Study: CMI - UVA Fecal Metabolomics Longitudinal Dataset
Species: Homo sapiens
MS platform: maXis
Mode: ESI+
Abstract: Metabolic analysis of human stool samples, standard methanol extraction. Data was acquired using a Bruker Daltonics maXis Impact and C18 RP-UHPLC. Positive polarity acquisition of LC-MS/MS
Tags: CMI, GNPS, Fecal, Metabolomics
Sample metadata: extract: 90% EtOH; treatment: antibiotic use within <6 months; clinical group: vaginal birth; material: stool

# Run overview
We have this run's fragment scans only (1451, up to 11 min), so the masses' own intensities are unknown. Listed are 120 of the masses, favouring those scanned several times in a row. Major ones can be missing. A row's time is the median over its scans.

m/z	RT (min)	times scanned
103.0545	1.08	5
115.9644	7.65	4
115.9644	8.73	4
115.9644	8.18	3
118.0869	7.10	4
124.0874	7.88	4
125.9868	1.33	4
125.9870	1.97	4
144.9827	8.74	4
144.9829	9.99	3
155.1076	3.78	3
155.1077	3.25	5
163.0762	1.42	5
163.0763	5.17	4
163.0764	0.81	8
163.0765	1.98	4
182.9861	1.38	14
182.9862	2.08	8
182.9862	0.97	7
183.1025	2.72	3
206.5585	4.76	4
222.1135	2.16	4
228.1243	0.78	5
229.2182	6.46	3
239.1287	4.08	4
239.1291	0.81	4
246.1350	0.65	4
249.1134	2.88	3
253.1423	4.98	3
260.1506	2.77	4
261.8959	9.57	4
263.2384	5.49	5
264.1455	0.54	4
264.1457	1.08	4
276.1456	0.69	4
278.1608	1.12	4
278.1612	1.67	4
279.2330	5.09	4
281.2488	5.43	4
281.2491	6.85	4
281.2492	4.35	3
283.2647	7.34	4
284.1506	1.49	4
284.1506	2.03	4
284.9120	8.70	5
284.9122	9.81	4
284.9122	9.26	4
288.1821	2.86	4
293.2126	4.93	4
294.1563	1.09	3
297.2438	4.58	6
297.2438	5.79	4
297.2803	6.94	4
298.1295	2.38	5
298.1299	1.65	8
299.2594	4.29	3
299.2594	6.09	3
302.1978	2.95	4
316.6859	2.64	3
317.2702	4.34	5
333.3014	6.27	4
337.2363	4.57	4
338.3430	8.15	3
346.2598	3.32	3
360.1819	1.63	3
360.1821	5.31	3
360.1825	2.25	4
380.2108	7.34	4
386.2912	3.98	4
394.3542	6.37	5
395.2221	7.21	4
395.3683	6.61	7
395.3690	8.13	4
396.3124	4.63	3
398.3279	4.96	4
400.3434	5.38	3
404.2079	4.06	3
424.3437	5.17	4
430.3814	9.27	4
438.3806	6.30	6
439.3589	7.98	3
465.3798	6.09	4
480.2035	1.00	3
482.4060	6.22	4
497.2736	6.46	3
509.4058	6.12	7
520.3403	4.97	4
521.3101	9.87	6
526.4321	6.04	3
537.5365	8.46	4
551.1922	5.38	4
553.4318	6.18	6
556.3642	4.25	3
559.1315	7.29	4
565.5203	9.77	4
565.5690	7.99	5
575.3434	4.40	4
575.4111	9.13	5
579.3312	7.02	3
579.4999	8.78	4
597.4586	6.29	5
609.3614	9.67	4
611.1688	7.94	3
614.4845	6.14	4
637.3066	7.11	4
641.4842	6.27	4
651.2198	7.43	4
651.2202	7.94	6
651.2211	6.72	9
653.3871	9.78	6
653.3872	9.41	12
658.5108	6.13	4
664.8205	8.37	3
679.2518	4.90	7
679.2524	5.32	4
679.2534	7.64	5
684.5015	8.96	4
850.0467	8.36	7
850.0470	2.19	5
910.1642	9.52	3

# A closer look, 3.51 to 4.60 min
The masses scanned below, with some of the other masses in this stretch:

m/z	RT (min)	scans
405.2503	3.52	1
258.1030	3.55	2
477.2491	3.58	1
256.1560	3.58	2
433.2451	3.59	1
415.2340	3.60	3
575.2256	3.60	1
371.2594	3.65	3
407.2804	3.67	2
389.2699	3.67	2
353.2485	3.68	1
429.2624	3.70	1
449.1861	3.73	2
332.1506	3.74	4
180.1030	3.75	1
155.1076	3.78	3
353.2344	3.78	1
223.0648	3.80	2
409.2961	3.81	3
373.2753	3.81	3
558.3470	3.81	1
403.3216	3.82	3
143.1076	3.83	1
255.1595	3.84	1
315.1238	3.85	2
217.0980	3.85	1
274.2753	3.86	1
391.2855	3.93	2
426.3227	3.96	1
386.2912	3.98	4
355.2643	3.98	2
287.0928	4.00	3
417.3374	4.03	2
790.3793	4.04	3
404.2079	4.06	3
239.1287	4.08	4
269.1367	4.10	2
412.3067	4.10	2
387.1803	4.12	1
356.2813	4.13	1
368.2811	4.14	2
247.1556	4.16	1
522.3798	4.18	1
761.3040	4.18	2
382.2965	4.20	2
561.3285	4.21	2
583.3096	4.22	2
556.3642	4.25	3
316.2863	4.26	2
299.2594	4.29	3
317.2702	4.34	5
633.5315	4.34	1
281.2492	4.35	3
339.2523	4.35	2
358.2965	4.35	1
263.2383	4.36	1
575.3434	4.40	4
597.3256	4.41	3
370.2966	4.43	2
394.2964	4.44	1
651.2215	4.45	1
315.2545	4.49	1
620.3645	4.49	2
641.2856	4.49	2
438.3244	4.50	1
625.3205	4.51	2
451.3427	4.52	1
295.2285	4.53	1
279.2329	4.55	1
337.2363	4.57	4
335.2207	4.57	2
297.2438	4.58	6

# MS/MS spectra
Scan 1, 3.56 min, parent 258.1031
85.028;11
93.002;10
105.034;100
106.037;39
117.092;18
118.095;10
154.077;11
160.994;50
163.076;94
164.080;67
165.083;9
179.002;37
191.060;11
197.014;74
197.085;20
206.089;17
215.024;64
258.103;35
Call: Reads as calcium adduct ion (CaC10H20NO4+). Estimated probability 0.52.

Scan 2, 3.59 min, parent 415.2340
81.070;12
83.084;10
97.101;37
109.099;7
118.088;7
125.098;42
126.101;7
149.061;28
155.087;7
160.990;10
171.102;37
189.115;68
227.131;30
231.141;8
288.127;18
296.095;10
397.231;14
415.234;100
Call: Tentative composition C21H35O8+. A better scan would help confirm this.

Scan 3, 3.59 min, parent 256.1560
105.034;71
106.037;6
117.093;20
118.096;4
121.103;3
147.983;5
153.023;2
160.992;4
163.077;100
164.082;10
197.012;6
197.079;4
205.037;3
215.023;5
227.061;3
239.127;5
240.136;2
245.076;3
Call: Tentative composition C13H22NO4+. Another ion of the same compound would help confirm this. Much of the strong signal is not assigned to this ion.

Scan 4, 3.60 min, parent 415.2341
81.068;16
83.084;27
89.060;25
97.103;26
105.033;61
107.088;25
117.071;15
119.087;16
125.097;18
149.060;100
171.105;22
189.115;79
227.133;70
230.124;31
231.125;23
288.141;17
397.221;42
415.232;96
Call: Small ions: 125.097 C8H13O+, 119.087 C9H11+, 89.060 C4H9O2+. Possible markers: 89.060 (polyethylene glycol unit). No confident formula. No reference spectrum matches.

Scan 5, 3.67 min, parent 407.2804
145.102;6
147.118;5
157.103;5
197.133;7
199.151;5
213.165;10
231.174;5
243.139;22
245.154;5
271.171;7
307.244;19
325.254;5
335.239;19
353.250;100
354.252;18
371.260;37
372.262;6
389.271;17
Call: The precursor loses H4O2 (two waters) to 371.260. [M+H]+ of 3-alpha-7-beta-12-keto (C24H38O5); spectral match. C1(C(C)CCC(=O)O)CCC2C3C(O)CC4CC(O)CCC4(C)C3CC(=O)C12C A positional isomer or stereoisomer could give the same spectrum.

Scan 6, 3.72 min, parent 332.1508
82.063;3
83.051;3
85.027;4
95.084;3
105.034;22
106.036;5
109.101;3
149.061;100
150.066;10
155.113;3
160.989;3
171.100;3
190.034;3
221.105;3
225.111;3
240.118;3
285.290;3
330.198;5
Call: The ion is C18H22NO5+. A better scan would help confirm this. Estimated probability 0.96.

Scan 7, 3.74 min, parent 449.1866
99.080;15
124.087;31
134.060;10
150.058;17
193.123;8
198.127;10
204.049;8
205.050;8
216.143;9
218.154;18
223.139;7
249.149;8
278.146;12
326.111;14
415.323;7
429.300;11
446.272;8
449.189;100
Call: C21H29N4O5S+; most likely C21H28N4O5S as [M+H]+. No structure assigned. A better scan would help confirm this. Estimated probability 0.75.

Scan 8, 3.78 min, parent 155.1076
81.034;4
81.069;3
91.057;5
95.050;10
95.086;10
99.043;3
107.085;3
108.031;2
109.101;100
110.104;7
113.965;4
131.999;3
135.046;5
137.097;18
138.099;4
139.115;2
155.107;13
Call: Neutral losses: H2O to 137.097, CH2O2 to 109.101. C9H15O2+; most likely C9H14O2 as [M+H]+. No structure assigned. A better scan would help confirm this. Estimated probability 0.91.
Candidates for C9H14O2 [M+H]+, with the chance of each: 0.34 4-methyl-2-propan-2-yl-2,3-dihydropyran-6-one, CC1=CC(=O)OC(C(C)C)C1; 0.14 2-nonen-4-olide, CCCCCC1C=CC(=O)O1; 0.03 2-butan-2-yl-2,3-dihydropyran-6-one, CCC(C)C1CC=CC(=O)O1; 0.03 2-butyl-3-methyl-2H-furan-5-one, CCCCC1OC(=O)C=C1C; 0.03 2-(3-methylcyclohexen-1-yl)acetic acid, CC1C=C(CC(=O)O)CCC1; 0.43 other

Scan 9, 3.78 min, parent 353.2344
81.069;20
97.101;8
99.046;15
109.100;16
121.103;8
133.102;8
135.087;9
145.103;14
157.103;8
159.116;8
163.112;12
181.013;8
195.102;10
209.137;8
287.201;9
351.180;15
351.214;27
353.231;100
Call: Small ions: 133.102 C10H13+, 97.101 C7H13+, 81.069 C6H9+. No confident formula. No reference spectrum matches.

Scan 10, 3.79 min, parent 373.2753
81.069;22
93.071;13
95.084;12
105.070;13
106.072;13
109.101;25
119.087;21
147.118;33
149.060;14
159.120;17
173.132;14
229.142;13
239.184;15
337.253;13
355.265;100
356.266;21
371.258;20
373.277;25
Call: Assigned ions: 355.265 C24H35O2+, 149.060 C9H9O2+, 147.118 C11H15+, 119.087 C9H11+, 109.101 C8H13+, 93.071 C7H9+. The ion is C24H37O3+. Estimated probability 1.00.

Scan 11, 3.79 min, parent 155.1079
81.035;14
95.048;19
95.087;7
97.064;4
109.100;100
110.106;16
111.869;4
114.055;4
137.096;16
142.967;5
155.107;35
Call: Neutral losses: H2O to 137.096. The ion is C9H15O2+. A better scan would help confirm this.

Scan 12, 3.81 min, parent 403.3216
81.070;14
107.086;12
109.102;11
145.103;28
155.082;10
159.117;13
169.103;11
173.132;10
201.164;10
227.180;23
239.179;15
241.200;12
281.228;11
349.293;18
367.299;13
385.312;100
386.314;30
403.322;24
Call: Neutral losses: H2O to 385.312, 2 H2O to 367.299. Assigned ions: 385.312 C26H41O2+, 227.180 C17H23+, 159.117 C12H15+, 81.070 C6H9+. [M+H-2H2O]+ of C26H46O5; a weak lead is CC(CCC(O)CCO)C1CCC2C3C(O)CC4CC(O)CCC4(C)C3CC(O)C12C or something close to it. Estimated probability 0.63.

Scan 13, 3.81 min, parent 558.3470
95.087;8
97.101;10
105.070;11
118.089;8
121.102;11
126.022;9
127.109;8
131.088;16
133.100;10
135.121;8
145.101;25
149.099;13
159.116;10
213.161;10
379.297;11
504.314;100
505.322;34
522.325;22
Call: Neutral losses: 2 H2O to 522.325, 3 H2O to 504.314. C29H52NO7S+; most likely C29H51NO7S as [M+H]+. No structure assigned. Estimated probability 0.81. Likely class: Steroids and steroid derivatives.
Candidates for C29H51NO7S [M+H]+, with the chance of each: 0.31 CC(CCCC(C)C1CCC2C3C(O)CC4CC(O)CCC4(C)C3CC(O)C12C)C(=O)NCCS(=O)(=O)O; 0.07 CC(CCCC(C)C1CCC2C3C(O)CC4CC(O)CC(O)C4(C)C3CCC12C)C(=O)NCCS(=O)(=O)O; 0.04 CC(CCCC(C)C1CCC2C3C(O)CC4CC(O)CC(O)C4(C)C3CCC12C)C(=O)OS(=O)(=O)CCN; 0.04 CC(CCC(=O)N(CCS(=O)(=O)O)C(C)C)C1CCC2C3C(O)CC4CC(O)CCC4(C)C3CC(O)C12C; 0.54 other

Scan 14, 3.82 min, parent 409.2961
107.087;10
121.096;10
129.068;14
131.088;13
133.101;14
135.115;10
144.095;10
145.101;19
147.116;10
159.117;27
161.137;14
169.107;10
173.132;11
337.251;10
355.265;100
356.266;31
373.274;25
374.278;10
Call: Assigned product ions: 373.274 C24H37O3+, 355.265 C24H35O2+, 159.117 C12H15+, 145.101 C11H13+, 133.101 C10H13+. The ion is C24H41O5+. Estimated probability 1.00. Likely class: Steroids and steroid derivatives.

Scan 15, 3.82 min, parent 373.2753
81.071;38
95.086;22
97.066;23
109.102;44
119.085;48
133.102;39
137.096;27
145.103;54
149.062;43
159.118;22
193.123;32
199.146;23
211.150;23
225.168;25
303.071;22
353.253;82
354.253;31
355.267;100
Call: Assigned ions: 133.102 C10H13+, 119.085 C9H11+, 109.102 C8H13+, 81.071 C6H9+. The ion is C24H37O3+.

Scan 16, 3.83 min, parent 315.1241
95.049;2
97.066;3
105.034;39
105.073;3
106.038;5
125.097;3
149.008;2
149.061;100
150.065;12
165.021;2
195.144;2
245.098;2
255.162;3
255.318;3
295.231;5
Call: [M+H]+ of C18H18O5; best candidate, uncertain: Diethylene glycol dibenzoate, O=C(OCCOCCOC(=O)c1ccccc1)c1ccccc1. A better scan would help confirm this. Estimated probability 0.56.
Candidates for C18H18O5 [M+H]+, with the chance of each: 0.56 Diethylene glycol dibenzoate, O=C(OCCOCCOC(=O)c1ccccc1)c1ccccc1; 0.44 other

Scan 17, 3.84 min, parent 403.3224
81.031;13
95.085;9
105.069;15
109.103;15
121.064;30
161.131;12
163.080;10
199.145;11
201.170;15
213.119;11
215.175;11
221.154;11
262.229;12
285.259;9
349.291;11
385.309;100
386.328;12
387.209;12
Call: Neutral losses: 3 H2O to 349.291. Peaks explained: 349.291 C26H37+, 285.259 C21H33+, 221.154 C14H21O2+, 109.103 C8H13+. Tentative composition C26H43O3+.

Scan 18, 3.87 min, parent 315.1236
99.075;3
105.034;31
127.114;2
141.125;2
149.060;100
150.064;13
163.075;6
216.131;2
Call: [M+H]+ of C18H18O5; best candidate, uncertain: Diethylene glycol dibenzoate, O=C(OCCOCCOC(=O)c1ccccc1)c1ccccc1. A better scan would help confirm this. Estimated probability 0.56.
Candidates for C18H18O5 [M+H]+, with the chance of each: 0.56 Diethylene glycol dibenzoate, O=C(OCCOCCOC(=O)c1ccccc1)c1ccccc1; 0.44 other

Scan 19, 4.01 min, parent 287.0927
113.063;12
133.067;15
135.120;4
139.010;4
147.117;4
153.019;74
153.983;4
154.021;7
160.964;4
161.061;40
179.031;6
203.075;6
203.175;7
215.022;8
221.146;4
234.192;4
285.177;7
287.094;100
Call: Fragments: 161.061 C10H9O2+, 153.019 C7H5O4+. [M+H]+ of C16H14O5; probably isosakuranetin, COc1ccc(C2CC(=O)c3c(O)cc(O)cc3O2)cc1 or a near isomer. Estimated probability 0.89. Likely class: Flavonoids.
Candidates for C16H14O5 [M+H]+, with the chance of each: 0.35 isosakuranetin, COc1ccc(C2CC(=O)c3c(O)cc(O)cc3O2)cc1; 0.07 Methyl-naringenin, CC1(c2ccc(O)cc2)CC(=O)c2c(O)cc(O)cc2O1; 0.07 COc1cccc(C2CC(=O)c3c(O)cc(O)cc3O2)c1; 0.51 other

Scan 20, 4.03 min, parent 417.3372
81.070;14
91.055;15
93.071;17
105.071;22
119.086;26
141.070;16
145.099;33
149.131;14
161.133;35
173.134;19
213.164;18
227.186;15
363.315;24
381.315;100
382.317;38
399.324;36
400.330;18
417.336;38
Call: Fragments: 381.315 C27H41O+, 213.164 C16H21+, 173.134 C13H17+, 161.133 C12H17+, 119.086 C9H11+, 105.071 C8H9+. The ion is C27H45O3+. Estimated probability 1.00. Likely class: Steroids and steroid derivatives.
Candidates for C27H44O3 [M+H]+, with the chance of each: 0.23 Calcitriol, C=C1C(=CC=C2CCCC3(C)C2CCC3C(C)CCCC(C)(C)O)CC(O)CC1O; 0.10 Secalciferol, C=C1CCC(O)CC1=CC=C1CCCC2(C)C1CCC2C(C)CCC(O)C(C)(C)O; 0.07 Tacalcitol, C=C1C(=CC=C2CCCC3(C)C2CCC3C(C)CCC(O)C(C)C)CC(O)CC1O; 0.60 other

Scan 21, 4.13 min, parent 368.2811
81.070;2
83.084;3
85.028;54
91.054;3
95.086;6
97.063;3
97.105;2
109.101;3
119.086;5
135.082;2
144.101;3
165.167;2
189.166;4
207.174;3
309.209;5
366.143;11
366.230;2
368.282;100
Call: Peaks explained: 119.086 C9H11+, 95.086 C7H11+, 85.028 C4H5O2+. The ion is C21H38NO4+. Estimated probability 1.00. Likely class: Fatty Acyls.

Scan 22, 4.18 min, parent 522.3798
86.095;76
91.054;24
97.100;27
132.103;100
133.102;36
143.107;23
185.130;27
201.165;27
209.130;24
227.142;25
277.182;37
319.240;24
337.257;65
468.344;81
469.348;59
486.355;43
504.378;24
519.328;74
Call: Fragment formulas: 277.182 C17H25O3+, 133.102 C10H13+, 132.103 C6H14NO2+. The ion is C30H52NO6+.

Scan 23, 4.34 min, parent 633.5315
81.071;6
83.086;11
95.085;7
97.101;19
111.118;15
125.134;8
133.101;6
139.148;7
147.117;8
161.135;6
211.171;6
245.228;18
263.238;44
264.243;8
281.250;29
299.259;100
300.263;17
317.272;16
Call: Assigned ions: 299.259 C18H35O3+, 281.250 C18H33O2+, 263.238 C18H31O+, 245.228 C18H29+, 111.118 C8H15+, 97.101 C7H13+. The ion is C36H73O8+. Estimated probability 0.99. Likely class: Fatty Acyls.

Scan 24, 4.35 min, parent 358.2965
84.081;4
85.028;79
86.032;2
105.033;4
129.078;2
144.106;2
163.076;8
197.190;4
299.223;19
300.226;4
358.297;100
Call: Assigned ions: 299.223 C17H31O4+, 197.190 C13H25O+, 163.076 C10H11O2+, 85.028 C4H5O2+. The ion is C20H40NO4+. Estimated probability 0.99. Likely class: Fatty Acyls.

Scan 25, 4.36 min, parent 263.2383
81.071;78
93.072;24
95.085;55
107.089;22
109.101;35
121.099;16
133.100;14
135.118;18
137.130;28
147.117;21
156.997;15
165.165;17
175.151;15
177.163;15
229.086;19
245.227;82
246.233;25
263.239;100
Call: The ion is C18H31O+. Possibly formed in the source. Estimated probability 0.91.

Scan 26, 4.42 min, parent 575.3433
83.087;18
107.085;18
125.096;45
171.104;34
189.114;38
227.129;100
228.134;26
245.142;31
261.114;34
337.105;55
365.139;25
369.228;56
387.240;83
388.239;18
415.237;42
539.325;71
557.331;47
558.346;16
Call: Peaks explained: 387.240 C20H35O7+, 227.129 C12H19O4+. C29H51O11+; most likely C29H50O11 as [M+H]+. No structure assigned. Estimated probability 0.91. Likely class: Glycerolipids.

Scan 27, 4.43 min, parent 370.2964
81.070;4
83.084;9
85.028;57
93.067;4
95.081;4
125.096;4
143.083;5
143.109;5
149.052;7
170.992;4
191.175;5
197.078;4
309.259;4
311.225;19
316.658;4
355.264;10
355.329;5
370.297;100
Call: Peaks explained: 85.028 C4H5O2+, 81.070 C6H9+. The ion is C21H40NO4+. Estimated probability 0.99.

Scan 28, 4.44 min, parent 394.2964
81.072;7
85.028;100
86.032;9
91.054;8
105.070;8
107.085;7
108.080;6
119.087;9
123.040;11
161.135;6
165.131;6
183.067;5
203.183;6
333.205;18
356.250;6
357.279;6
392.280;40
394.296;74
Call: Peaks explained: 105.070 C8H9+, 91.054 C7H7+, 85.028 C4H5O2+. The ion is C23H40NO4+. Estimated probability 0.91. Likely class: Fatty Acyls.

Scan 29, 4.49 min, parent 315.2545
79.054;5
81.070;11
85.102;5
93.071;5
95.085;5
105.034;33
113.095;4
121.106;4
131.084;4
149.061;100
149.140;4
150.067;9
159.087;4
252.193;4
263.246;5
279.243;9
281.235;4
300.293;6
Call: Fragment formulas: 105.034 C7H5O+, 95.085 C7H11+, 93.071 C7H9+, 85.102 C6H13+, 81.070 C6H9+, 79.054 C6H7+. C18H35O4+; most likely C18H34O4 as [M+H]+. No structure assigned.

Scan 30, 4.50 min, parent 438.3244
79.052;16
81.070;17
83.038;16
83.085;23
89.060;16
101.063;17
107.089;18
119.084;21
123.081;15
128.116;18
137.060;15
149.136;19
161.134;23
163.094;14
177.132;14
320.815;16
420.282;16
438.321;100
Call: Fragment formulas: 161.134 C12H17+, 83.085 C6H11+. Tentative composition C25H44NO5+.

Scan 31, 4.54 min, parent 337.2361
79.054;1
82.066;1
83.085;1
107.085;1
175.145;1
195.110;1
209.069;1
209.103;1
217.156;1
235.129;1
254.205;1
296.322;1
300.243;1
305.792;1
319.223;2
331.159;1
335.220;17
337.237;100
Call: Appears at about the same time as scan 29, and together they fit one molecule, C18H34O4, as [M+H]+ there and [M+Na]+ here. That would make the ion C18H34NaO4+.

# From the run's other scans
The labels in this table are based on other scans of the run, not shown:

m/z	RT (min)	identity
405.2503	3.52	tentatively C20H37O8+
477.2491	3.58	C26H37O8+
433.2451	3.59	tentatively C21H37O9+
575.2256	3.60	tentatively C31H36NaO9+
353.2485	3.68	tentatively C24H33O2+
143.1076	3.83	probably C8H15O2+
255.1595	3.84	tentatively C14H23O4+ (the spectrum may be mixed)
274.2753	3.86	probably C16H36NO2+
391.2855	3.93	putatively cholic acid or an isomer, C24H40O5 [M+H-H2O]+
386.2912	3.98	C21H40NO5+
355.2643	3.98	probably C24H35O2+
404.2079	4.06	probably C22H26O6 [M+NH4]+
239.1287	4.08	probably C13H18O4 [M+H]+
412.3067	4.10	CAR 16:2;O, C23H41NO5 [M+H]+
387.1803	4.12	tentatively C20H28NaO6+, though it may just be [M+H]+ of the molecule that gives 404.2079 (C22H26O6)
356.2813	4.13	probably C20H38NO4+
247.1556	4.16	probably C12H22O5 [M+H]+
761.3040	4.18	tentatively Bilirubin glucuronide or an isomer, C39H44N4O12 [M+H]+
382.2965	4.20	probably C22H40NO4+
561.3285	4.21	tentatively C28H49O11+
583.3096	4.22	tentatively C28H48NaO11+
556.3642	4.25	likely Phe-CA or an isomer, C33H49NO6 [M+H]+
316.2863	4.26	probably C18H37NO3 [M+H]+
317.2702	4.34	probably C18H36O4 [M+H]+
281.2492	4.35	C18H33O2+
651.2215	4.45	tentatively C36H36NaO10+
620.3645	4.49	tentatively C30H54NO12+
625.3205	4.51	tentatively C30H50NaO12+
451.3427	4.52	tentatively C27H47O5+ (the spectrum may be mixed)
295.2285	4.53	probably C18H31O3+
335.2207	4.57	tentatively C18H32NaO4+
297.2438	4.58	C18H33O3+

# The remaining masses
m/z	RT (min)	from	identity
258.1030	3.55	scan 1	probably a calcium adduct ion
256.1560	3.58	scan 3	tentatively C13H22NO4+ (the spectrum may be mixed)
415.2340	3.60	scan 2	tentatively C21H35O8+
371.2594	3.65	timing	probably [M+H-2H2O]+ of the molecule that gives 407.2804 (putatively 3-alpha-7-beta-12-keto)
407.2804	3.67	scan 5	putatively 3-alpha-7-beta-12-keto, C24H38O5 [M+H]+
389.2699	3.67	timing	probably [M+H-H2O]+ of the molecule that gives 407.2804 (putatively 3-alpha-7-beta-12-keto)
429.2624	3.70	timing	probably [M+Na]+ of the molecule that gives 407.2804 (putatively 3-alpha-7-beta-12-keto)
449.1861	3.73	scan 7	probably C21H28N4O5S [M+H]+
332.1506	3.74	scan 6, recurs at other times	probably C18H22NO5+ (perhaps background, or a peak's tail)
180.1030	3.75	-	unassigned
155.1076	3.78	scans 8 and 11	probably C9H14O2 [M+H]+
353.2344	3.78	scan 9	unassigned
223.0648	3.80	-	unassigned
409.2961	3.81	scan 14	C24H41O5+
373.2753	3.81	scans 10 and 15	C24H37O3+
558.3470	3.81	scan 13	probably C29H51NO7S [M+H]+
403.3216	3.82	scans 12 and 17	tentatively CC(CCC(O)CCO)C1CCC2C3C(O)CC4CC(O)CCC4(C)C3CC(O)C12C or an isomer, C26H46O5 [M+H-2H2O]+
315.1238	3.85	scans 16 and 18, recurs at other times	tentatively Diethylene glycol dibenzoate, C18H18O5 [M+H]+, usually a lab contaminant (perhaps background, or a peak's tail)
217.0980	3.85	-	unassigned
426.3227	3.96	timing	probably [M+NH4]+ of the molecule that gives 391.2855 (putatively cholic acid or an isomer)
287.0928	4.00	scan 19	likely isosakuranetin or an isomer, C16H14O5 [M+H]+
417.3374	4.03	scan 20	C27H45O3+
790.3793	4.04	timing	probably [2M+NH4]+ of the molecule that gives 404.2079 (C22H26O6)
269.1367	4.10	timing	probably [M+Na]+ of the molecule that gives 247.1556 (C12H22O5)
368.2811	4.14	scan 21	C21H38NO4+
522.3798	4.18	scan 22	probably C30H52NO6+
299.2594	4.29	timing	probably [M+H-H2O]+ of the molecule that gives 317.2702 (C18H36O4)
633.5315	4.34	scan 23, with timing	probably [2M+H]+ of the molecule that gives 317.2702 (C18H36O4)
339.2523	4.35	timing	probably [M+Na]+ of the molecule that gives 317.2702 (C18H36O4)
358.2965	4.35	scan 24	C20H40NO4+
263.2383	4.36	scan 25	probably C18H31O+
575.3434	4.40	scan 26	probably C29H50O11 [M+H]+
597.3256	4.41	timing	probably [M+Na]+ of the molecule that gives 575.3434 (C29H50O11)
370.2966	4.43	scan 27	C21H40NO4+
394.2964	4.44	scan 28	C23H40NO4+
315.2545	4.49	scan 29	probably C18H34O4 [M+H]+
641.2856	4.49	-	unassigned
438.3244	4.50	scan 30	tentatively C25H44NO5+
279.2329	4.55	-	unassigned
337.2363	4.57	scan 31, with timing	probably [M+Na]+ of the molecule that gives 315.2545 (C18H34O4)

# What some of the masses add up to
- At 3.67 min, 4 masses probably come from one molecule, putatively 3-alpha-7-beta-12-keto (C24H38O5): 407.2804 [M+H]+, 429.2624 [M+Na]+, 389.2699 [M+H-H2O]+ and 371.2594 [M+H-2H2O]+.
- At 3.93 min, 2 masses probably come from one molecule, putatively cholic acid or an isomer (C24H40O5): 391.2855 [M+H-H2O]+ and 426.3227 [M+NH4]+.
- At 4.06 min, 2 masses probably come from one molecule, C22H26O6: 404.2079 [M+NH4]+ and 790.3793 [2M+NH4]+.
- At 4.16 min, 2 masses probably come from one molecule, C12H22O5: 247.1556 [M+H]+ and 269.1367 [M+Na]+.
- At 4.34 min, 4 masses probably come from one molecule, C18H36O4: 317.2702 [M+H]+, 339.2523 [M+Na]+, 299.2594 [M+H-H2O]+ and 633.5315 [2M+H]+.
- At 4.40 min, 2 masses probably come from one molecule, C29H50O11: 575.3434 [M+H]+ and 597.3256 [M+Na]+.
- At 4.49 min, 2 masses probably come from one molecule, C18H34O4: 315.2545 [M+H]+ and 337.2363 [M+Na]+.